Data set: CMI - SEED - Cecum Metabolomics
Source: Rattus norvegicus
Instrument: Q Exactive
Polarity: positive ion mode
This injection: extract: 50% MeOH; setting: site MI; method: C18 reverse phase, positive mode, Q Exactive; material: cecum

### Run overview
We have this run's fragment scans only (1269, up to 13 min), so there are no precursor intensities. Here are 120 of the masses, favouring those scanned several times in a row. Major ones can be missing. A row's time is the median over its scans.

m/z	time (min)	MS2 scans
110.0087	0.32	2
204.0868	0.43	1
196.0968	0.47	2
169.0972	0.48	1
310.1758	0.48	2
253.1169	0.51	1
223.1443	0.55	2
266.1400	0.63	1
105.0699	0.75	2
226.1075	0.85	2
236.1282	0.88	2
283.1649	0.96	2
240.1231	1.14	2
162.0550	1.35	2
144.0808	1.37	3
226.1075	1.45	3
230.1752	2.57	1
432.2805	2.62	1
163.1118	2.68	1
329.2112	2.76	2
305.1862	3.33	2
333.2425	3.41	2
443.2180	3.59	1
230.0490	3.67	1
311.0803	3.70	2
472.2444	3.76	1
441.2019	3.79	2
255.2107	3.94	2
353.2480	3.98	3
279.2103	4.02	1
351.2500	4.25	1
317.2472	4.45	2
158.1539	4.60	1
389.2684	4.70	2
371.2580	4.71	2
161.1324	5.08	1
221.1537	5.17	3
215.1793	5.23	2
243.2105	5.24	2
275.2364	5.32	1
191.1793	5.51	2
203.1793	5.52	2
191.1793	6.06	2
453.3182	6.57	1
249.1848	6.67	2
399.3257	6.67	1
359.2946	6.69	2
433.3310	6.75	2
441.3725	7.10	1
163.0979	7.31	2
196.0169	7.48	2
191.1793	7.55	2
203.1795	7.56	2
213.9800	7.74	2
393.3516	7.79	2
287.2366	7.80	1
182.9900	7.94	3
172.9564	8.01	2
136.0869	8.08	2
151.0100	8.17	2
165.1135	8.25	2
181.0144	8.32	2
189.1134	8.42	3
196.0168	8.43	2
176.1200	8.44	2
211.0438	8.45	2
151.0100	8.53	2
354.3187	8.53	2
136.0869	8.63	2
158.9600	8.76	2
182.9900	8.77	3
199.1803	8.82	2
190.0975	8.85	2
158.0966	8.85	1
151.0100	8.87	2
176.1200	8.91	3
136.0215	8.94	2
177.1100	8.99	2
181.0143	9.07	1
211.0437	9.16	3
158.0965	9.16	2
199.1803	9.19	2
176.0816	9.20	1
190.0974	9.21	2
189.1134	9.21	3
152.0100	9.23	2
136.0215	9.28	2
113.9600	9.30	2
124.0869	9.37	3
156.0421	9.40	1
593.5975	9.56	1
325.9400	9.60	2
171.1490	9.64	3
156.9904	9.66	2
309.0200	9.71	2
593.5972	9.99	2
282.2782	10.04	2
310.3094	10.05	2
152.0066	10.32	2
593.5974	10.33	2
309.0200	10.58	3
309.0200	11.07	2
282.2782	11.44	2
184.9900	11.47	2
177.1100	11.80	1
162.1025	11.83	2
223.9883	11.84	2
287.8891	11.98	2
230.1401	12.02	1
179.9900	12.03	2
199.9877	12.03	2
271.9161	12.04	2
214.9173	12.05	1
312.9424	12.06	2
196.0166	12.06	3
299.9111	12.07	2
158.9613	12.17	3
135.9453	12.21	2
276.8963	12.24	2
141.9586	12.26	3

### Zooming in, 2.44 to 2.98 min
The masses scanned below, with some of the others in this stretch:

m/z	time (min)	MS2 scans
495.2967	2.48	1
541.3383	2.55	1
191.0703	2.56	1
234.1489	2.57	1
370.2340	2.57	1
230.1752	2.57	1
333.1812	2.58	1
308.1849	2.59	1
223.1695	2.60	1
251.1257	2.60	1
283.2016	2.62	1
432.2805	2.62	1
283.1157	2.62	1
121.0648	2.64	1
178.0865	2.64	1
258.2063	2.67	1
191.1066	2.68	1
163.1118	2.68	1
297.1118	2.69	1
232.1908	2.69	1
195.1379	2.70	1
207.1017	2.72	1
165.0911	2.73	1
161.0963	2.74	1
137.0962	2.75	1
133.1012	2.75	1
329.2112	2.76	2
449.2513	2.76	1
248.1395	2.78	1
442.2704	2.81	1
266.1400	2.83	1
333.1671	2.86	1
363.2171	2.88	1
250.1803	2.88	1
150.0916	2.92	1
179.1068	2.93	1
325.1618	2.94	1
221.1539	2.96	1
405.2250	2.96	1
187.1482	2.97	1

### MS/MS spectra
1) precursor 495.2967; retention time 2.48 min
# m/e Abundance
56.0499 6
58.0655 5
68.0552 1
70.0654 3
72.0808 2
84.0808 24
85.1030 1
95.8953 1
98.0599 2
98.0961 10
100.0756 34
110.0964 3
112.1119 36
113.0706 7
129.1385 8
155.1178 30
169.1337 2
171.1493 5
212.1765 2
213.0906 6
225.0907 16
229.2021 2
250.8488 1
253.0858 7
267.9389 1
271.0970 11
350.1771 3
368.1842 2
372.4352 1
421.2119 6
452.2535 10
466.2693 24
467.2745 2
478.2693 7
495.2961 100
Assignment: Ion C28H39N4O4+, likely [M+H]+ of C28H38N4O4; structure open. (p = 0.96). Class: Macrolactams.
Peaks:
56.0499 = C3H6N+
58.0655 = C3H8N+
70.0654 = C4H8N+
72.0808 = C4H10N+
84.0808 = C5H10N+
98.0599 = C5H8NO+
98.0961 = C6H12N+
100.0756 = C5H10NO+
110.0964 = C7H12N+
112.1119 = C7H14N+
113.0706 = C5H9N2O+
129.1385 = C7H17N2+
155.1178 = C8H15N2O+
169.1337 = C9H17N2O+
171.1493 = C9H19N2O+
212.1765 = C11H22N3O+
213.0906 = C14H13O2+
225.0907 = C15H13O2+
229.2021 = C11H25N4O+
253.0858 = C16H13O3+
421.2119 = C25H29N2O4+ (loss of C3H10N2)
452.2535 = C26H34N3O4+ (loss of C2H5N)
466.2693 = C27H36N3O4+ (loss of CH3N)
478.2693 = C28H36N3O4+ (loss of NH3)
495.2961 = precursor
Structure candidates for C28H38N4O4 [M+H]+, most likely first:
O=C1CC2NCCCNCCCCN(CCCN1)C(=O)CCc1ccc(O)c(c1)Oc1ccc2cc1 (in silico), p=0.17
O=C1CC2NCCCNCCCCN(CCCN1)C(=O)C(Cc1ccc(O)cc1)c1cc2ccc1O (in silico), p=0.03
other, p=0.80

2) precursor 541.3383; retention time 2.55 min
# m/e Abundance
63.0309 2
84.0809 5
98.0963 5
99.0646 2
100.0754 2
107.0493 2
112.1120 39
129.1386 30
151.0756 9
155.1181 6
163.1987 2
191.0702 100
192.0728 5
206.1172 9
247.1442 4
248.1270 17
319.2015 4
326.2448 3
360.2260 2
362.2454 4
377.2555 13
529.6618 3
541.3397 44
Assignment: Ion C30H45N4O5+, likely [M+H]+ of C30H44N4O5; structure open. (p = 0.90).
Peaks:
84.0809 = C5H10N+
98.0963 = C6H12N+
112.1120 = C7H14N+
129.1386 = C7H17N2+
151.0756 = C9H11O2+
155.1181 = C8H15N2O+
191.0702 = C11H11O3+
206.1172 = C12H16NO2+
248.1270 = C12H16N4O2+•
319.2015 = C18H27N2O3+
377.2555 = C20H33N4O3+
541.3397 = precursor

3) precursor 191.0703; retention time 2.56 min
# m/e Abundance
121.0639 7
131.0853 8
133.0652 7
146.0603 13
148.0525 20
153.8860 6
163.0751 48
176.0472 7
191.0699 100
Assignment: C11H12O4, seen as [M+H-H2O]+; assigned to 3,4-Dimethoxycinnamic acid, COc1ccc(C=CC(=O)O)cc1OC. (p = 0.93). Class: Cinnamic acids and derivatives.
Peaks:
121.0639 = C8H9O+ (loss of C3H2O2)
133.0652 = C9H9O+ (loss of C2H2O2)
148.0525 = C9H8O2+•
163.0751 = C10H11O2+ (loss of CO)
176.0472 = C10H8O3+•
191.0699 = precursor
Structure candidates for C11H12O4 [M+H-H2O]+, most likely first:
3,4-Dimethoxycinnamic acid, COc1ccc(C=CC(=O)O)cc1OC, p=0.93
other, p=0.07

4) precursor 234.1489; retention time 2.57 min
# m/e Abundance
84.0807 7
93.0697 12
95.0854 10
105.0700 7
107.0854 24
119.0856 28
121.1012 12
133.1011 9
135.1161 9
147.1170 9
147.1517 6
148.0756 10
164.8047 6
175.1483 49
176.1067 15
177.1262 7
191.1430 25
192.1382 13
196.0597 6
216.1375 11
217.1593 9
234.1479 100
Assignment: Best ion formula, uncertain: C14H20NO2+. (p = 0.82).
Peaks:
84.0807 = C5H10N+
93.0697 = C7H9+
95.0854 = C7H11+
105.0700 = C8H9+
107.0854 = C8H11+
119.0856 = C9H11+
121.1012 = C9H13+
133.1011 = C10H13+
135.1161 = C10H15+ (loss of C4H5NO2)
147.1170 = C11H15+ (loss of C3H5NO2)
148.0756 = C9H10NO+ (loss of C5H10O)
175.1483 = C13H19+ (loss of CHNO2)
176.1067 = C11H14NO+ (loss of C3H6O)
191.1430 = C13H19O+ (loss of HNCO)
192.1382 = C12H18NO+ (loss of C2H2O)
216.1375 = C14H18NO+ (loss of H2O)
234.1479 = precursor

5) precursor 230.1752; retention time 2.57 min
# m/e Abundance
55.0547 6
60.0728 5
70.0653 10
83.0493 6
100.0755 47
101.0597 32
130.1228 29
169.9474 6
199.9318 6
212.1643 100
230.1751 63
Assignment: Ion formula C12H24NO3+; adduct and structure open. (p = 1.00).
Peaks:
55.0547 = C4H7+
70.0653 = C4H8N+
83.0493 = C5H7O+
100.0755 = C5H10NO+
101.0597 = C5H9O2+
130.1228 = C7H16NO+
212.1643 = C12H22NO2+ (loss of H2O)
230.1751 = precursor

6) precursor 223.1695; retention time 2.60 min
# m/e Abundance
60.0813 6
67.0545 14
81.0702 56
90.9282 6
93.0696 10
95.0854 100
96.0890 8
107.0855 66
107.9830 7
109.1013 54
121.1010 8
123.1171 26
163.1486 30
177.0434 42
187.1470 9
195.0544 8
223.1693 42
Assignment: Ion formula C14H23O2+; adduct and structure open. (p = 0.99).
Peaks:
67.0545 = C5H7+
81.0702 = C6H9+
93.0696 = C7H9+
95.0854 = C7H11+
107.0855 = C8H11+
109.1013 = C8H13+
121.1010 = C9H13+
123.1171 = C9H15+
163.1486 = C12H19+ (loss of C2H4O2)
223.1693 = precursor

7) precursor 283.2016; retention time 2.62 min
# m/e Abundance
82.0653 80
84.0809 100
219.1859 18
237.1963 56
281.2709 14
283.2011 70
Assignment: Ion formula C15H27N2O3+; adduct and structure open. (p = 0.96). Class: Carboxylic acids and derivatives.
Peaks:
82.0653 = C5H8N+
84.0809 = C5H10N+
219.1859 = C14H23N2+ (loss of CH2O2 + H2O)
237.1963 = C14H25N2O+ (loss of CH2O2)
283.2011 = precursor

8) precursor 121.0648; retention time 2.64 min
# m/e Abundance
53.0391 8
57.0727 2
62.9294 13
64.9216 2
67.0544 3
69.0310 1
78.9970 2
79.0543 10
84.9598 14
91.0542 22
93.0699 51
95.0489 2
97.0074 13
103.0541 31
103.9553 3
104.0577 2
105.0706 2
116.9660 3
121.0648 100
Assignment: Ion formula C8H9O+; adduct and structure open. (p = 1.00).
Peaks:
53.0391 = C4H5+ (loss of C4H4O)
67.0544 = C5H7+ (loss of C3H2O)
79.0543 = C6H7+ (loss of C2H2O)
91.0542 = C7H7+ (loss of CH2O)
93.0699 = C7H9+ (loss of CO)
95.0489 = C6H7O+ (loss of C2H2)
103.0541 = C8H7+ (loss of H2O)
121.0648 = precursor

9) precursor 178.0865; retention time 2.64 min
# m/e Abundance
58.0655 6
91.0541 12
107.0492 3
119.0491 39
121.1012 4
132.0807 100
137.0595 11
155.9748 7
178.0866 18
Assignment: Ion C10H12NO2+, likely [M+H]+ of C10H11NO2; structure open. (p = 0.94).
Peaks:
58.0655 = C3H8N+
91.0541 = C7H7+ (loss of C3H5NO2)
119.0491 = C8H7O+ (loss of C2H5NO)
132.0807 = C9H10N+ (loss of CH2O2)
137.0595 = C8H9O2+ (loss of C2H3N)
178.0866 = precursor
Structure candidates for C10H11NO2 [M+H]+, most likely first:
1,2,3,4-Tetrahydroisoquinoline-3-carboxylic acid, O=C(O)C1Cc2ccccc2CN1, p=0.12
O=C(O)C1NCCc2ccccc21, p=0.03
other, p=0.85

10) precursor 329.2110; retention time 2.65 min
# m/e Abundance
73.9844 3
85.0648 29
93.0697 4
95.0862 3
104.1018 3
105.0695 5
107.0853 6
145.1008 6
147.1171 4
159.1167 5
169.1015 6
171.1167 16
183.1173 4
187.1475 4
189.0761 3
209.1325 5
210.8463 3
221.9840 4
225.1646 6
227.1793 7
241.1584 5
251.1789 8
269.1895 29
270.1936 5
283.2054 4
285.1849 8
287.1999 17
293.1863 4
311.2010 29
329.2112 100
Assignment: Ion formula C21H29O3+; adduct and structure open. (p = 1.00).
Peaks:
85.0648 = C5H9O+
93.0697 = C7H9+
95.0862 = C7H11+
105.0695 = C8H9+
107.0853 = C8H11+
145.1008 = C11H13+
147.1171 = C11H15+
159.1167 = C12H15+
169.1015 = C13H13+
171.1167 = C13H15+
183.1173 = C14H15+
187.1475 = C14H19+
209.1325 = C16H17+
225.1646 = C17H21+
227.1793 = C17H23+
241.1584 = C17H21O+ (loss of C4H8O2)
251.1789 = C19H23+ (loss of C2H6O3)
269.1895 = C19H25O+ (loss of C2H4O2)
283.2054 = C20H27O+ (loss of CH2O2)
285.1849 = C19H25O2+ (loss of C2H4O)
287.1999 = C19H27O2+ (loss of C2H2O)
311.2010 = C21H27O2+ (loss of H2O)
329.2112 = precursor

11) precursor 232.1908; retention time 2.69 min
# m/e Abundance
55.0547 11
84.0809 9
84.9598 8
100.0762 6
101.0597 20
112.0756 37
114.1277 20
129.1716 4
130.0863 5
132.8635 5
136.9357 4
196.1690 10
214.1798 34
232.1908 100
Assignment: Ion C12H26NO3+, likely [M+H]+ of C12H25NO3; structure open. (p = 0.99).
Peaks:
55.0547 = C4H7+
84.0809 = C5H10N+
100.0762 = C5H10NO+
101.0597 = C5H9O2+
112.0756 = C6H10NO+
114.1277 = C7H16N+
130.0863 = C6H12NO2+
196.1690 = C12H22NO+ (loss of 2 H2O)
214.1798 = C12H24NO2+ (loss of H2O)
232.1908 = precursor

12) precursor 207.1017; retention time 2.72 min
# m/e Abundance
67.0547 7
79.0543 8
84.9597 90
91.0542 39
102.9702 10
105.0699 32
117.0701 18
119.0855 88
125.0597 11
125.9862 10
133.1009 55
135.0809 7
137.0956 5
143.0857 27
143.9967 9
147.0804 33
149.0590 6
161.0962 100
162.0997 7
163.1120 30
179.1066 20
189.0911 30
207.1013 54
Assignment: Ion formula C12H15O3+; adduct and structure open. (p = 1.00).
Peaks:
67.0547 = C5H7+
79.0543 = C6H7+
91.0542 = C7H7+
105.0699 = C8H9+
117.0701 = C9H9+ (loss of C3H6O3)
119.0855 = C9H11+ (loss of C3H4O3)
125.0597 = C7H9O2+ (loss of C5H6O)
133.1009 = C10H13+ (loss of C2H2O3)
135.0809 = C9H11O+ (loss of C3H4O2)
137.0956 = C9H13O+ (loss of C3H2O2)
143.0857 = C11H11+ (loss of CH2O2 + H2O)
147.0804 = C10H11O+ (loss of C2H4O2)
149.0590 = C9H9O2+ (loss of C3H6O)
161.0962 = C11H13O+ (loss of CH2O2)
163.1120 = C11H15O+ (loss of CO2)
179.1066 = C11H15O2+ (loss of CO)
189.0911 = C12H13O2+ (loss of H2O)
207.1013 = precursor
Structure candidates for C12H14O3 [M+H]+, most likely first:
4-methyl-2-oxatricyclo[6.3.1.04,12]dodec-7-ene-3,9-dione, CC12CCC=C3C(=O)CCC(OC1=O)C32, p=0.08
3a,4,5,6,9,10-hexahydro-1H-benzo[d][1]benzofuran-2,8-dione, O=C1C=C2CCCC3OC(=O)CC23CC1, p=0.08
CC12CCC(=O)C1C1(C=CC(=O)O1)CC2, p=0.06
other, p=0.78

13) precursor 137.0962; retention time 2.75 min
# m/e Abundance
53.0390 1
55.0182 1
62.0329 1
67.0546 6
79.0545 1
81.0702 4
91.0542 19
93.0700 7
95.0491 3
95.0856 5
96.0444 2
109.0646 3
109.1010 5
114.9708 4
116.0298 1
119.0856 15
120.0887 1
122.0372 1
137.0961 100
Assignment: Ion formula C9H13O+; adduct and structure open. (p = 1.00).
Peaks:
67.0546 = C5H7+ (loss of C4H6O)
79.0545 = C6H7+ (loss of C3H6O)
81.0702 = C6H9+ (loss of C3H4O)
91.0542 = C7H7+ (loss of C2H6O)
93.0700 = C7H9+ (loss of C2H4O)
95.0491 = C6H7O+ (loss of C3H6)
95.0856 = C7H11+ (loss of C2H2O)
109.0646 = C7H9O+ (loss of C2H4)
109.1010 = C8H13+ (loss of CO)
119.0856 = C9H11+ (loss of H2O)
137.0961 = precursor

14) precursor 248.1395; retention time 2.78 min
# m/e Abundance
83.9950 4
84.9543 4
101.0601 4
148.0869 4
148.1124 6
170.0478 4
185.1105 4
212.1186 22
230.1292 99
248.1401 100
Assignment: Ion C13H18N3O2+, likely [M+H]+ of C13H17N3O2; structure open. (p = 0.72).
Peaks:
101.0601 = C5H9O2+
148.0869 = C8H10N3+
148.1124 = C10H14N+
212.1186 = C13H14N3+ (loss of 2 H2O)
230.1292 = C13H16N3O+ (loss of H2O)
248.1401 = precursor
Structure candidates for C13H17N3O2 [M+H]+, most likely first:
OC12ONC(c3ccccn3)C1N1CCC2CC1, p=0.06
5-[(3-cyano-4,6-dimethyl-2-pyridinyl)amino]pentanoic acid, Cc1cc(C)c(C#N)c(NCCCCC(=O)O)n1, p=0.04
other, p=0.90

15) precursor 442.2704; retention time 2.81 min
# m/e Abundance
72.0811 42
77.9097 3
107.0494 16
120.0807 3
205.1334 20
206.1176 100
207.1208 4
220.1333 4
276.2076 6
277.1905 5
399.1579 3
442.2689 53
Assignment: Ion C25H36N3O4+, likely [M+H]+ of C25H35N3O4; structure open. (p = 0.95). Class: Phenols.
Peaks:
72.0811 = C4H10N+
107.0494 = C7H7O+
205.1334 = C12H17N2O+
206.1176 = C12H16NO2+
220.1333 = C13H18NO2+
276.2076 = C16H26N3O+
277.1905 = C16H25N2O2+
442.2689 = precursor
Structure candidates for C25H35N3O4 [M+H]+, most likely first:
NCCCCN(CCCNC(=O)CCc1ccc(O)cc1)C(=O)CCc1ccc(O)cc1 (in silico), p=0.17
O=C(CCc1ccc(O)cc1)NCCCCNCCCNC(=O)CCc1ccc(O)cc1 (in silico), p=0.03
other, p=0.80

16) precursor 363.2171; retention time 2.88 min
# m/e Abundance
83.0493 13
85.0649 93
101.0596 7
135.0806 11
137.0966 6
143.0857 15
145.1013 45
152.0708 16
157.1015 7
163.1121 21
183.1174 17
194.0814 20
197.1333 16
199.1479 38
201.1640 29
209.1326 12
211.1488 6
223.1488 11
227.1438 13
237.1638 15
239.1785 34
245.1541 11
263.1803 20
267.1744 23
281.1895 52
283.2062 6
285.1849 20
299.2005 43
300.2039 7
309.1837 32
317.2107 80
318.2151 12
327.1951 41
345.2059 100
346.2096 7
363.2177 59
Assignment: Ion C21H31O5+, likely [M+H]+ of C21H30O5; structure open. (p = 0.91). Class: Steroids and steroid derivatives.
Peaks:
83.0493 = C5H7O+
85.0649 = C5H9O+
101.0596 = C5H9O2+
135.0806 = C9H11O+
137.0966 = C9H13O+
143.0857 = C11H11+
145.1013 = C11H13+
157.1015 = C12H13+
163.1121 = C11H15O+
183.1174 = C14H15+
197.1333 = C15H17+
199.1479 = C15H19+
201.1640 = C15H21+
211.1488 = C16H19+
227.1438 = C16H19O+
237.1638 = C18H21+
239.1785 = C18H23+
245.1541 = C16H21O2+
263.1803 = C20H23+
267.1744 = C19H23O+
281.1895 = C20H25O+
283.2062 = C20H27O+ (loss of CH4O4)
285.1849 = C19H25O2+ (loss of C2H6O3)
299.2005 = C20H27O2+ (loss of CH2O2 + H2O)
317.2107 = C20H29O3+ (loss of CH2O2)
327.1951 = C21H27O3+ (loss of 2 H2O)
345.2059 = C21H29O4+ (loss of H2O)
363.2177 = precursor
Structure candidates for C21H30O5 [M+H]+, most likely first:
5beta-Dihydroaldosterone, CC12CCC(=O)CC1CCC1C2C(O)CC2(C=O)C(C(=O)CO)CCC12, p=0.10
CC(=O)C1CCC2C3CCC4CC(=O)CCC4(C)C3C(O)CC12C(=O)O, p=0.05
other, p=0.85

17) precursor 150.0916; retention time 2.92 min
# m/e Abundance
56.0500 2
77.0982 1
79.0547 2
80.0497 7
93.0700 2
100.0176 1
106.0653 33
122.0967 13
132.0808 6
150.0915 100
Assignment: Ion formula C9H12NO+; adduct and structure open. May be an in-source fragment. (p = 1.00).
Peaks:
56.0500 = C3H6N+ (loss of C6H6O)
79.0547 = C6H7+ (loss of C3H5NO)
80.0497 = C5H6N+ (loss of C4H6O)
93.0700 = C7H9+ (loss of C2H3NO)
106.0653 = C7H8N+ (loss of C2H4O)
122.0967 = C8H12N+ (loss of CO)
132.0808 = C9H10N+ (loss of H2O)
150.0915 = precursor

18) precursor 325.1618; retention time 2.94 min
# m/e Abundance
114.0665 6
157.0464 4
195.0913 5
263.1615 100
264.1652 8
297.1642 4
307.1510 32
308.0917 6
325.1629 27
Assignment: Ion C15H26NaO6+, likely [M+Na]+ of C15H26O6; structure open. (p = 0.98).
Peaks:
157.0464 = C5H10NaO4+
263.1615 = C14H24NaO3+ (loss of CH2O3)
307.1510 = C15H24NaO5+ (loss of H2O)
325.1629 = precursor

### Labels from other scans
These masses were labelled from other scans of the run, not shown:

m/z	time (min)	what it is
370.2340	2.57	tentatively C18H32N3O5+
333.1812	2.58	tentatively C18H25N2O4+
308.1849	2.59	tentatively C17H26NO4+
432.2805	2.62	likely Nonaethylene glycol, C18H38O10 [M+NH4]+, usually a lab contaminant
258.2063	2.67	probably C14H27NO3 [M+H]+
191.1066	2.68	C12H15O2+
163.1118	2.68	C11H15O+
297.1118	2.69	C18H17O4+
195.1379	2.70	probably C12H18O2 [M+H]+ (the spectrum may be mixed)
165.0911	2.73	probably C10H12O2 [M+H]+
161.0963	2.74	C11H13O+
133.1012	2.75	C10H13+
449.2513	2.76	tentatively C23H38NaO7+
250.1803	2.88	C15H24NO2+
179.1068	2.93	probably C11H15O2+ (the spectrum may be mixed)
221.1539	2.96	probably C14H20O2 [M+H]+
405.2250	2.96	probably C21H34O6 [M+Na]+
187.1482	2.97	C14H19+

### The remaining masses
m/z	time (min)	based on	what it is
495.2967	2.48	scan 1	probably C28H38N4O4 [M+H]+
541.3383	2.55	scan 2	probably C30H44N4O5 [M+H]+
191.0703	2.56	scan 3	3,4-Dimethoxycinnamic acid, C11H12O4 [M+H-H2O]+
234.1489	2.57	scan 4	tentatively C14H20NO2+
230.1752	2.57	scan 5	C12H24NO3+
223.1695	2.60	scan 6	C14H23O2+
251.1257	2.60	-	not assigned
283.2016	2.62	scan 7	C15H27N2O3+
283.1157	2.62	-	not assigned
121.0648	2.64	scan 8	C8H9O+
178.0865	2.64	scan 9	probably C10H11NO2 [M+H]+
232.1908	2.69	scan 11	probably C12H25NO3 [M+H]+
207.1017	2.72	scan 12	C12H15O3+
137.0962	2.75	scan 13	C9H13O+
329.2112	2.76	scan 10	C21H29O3+
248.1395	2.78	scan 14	probably C13H17N3O2 [M+H]+
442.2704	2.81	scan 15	probably C25H35N3O4 [M+H]+
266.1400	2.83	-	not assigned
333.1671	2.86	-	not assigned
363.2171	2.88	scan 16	probably C21H30O5 [M+H]+
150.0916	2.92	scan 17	C9H12NO+
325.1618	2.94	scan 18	probably C15H26O6 [M+Na]+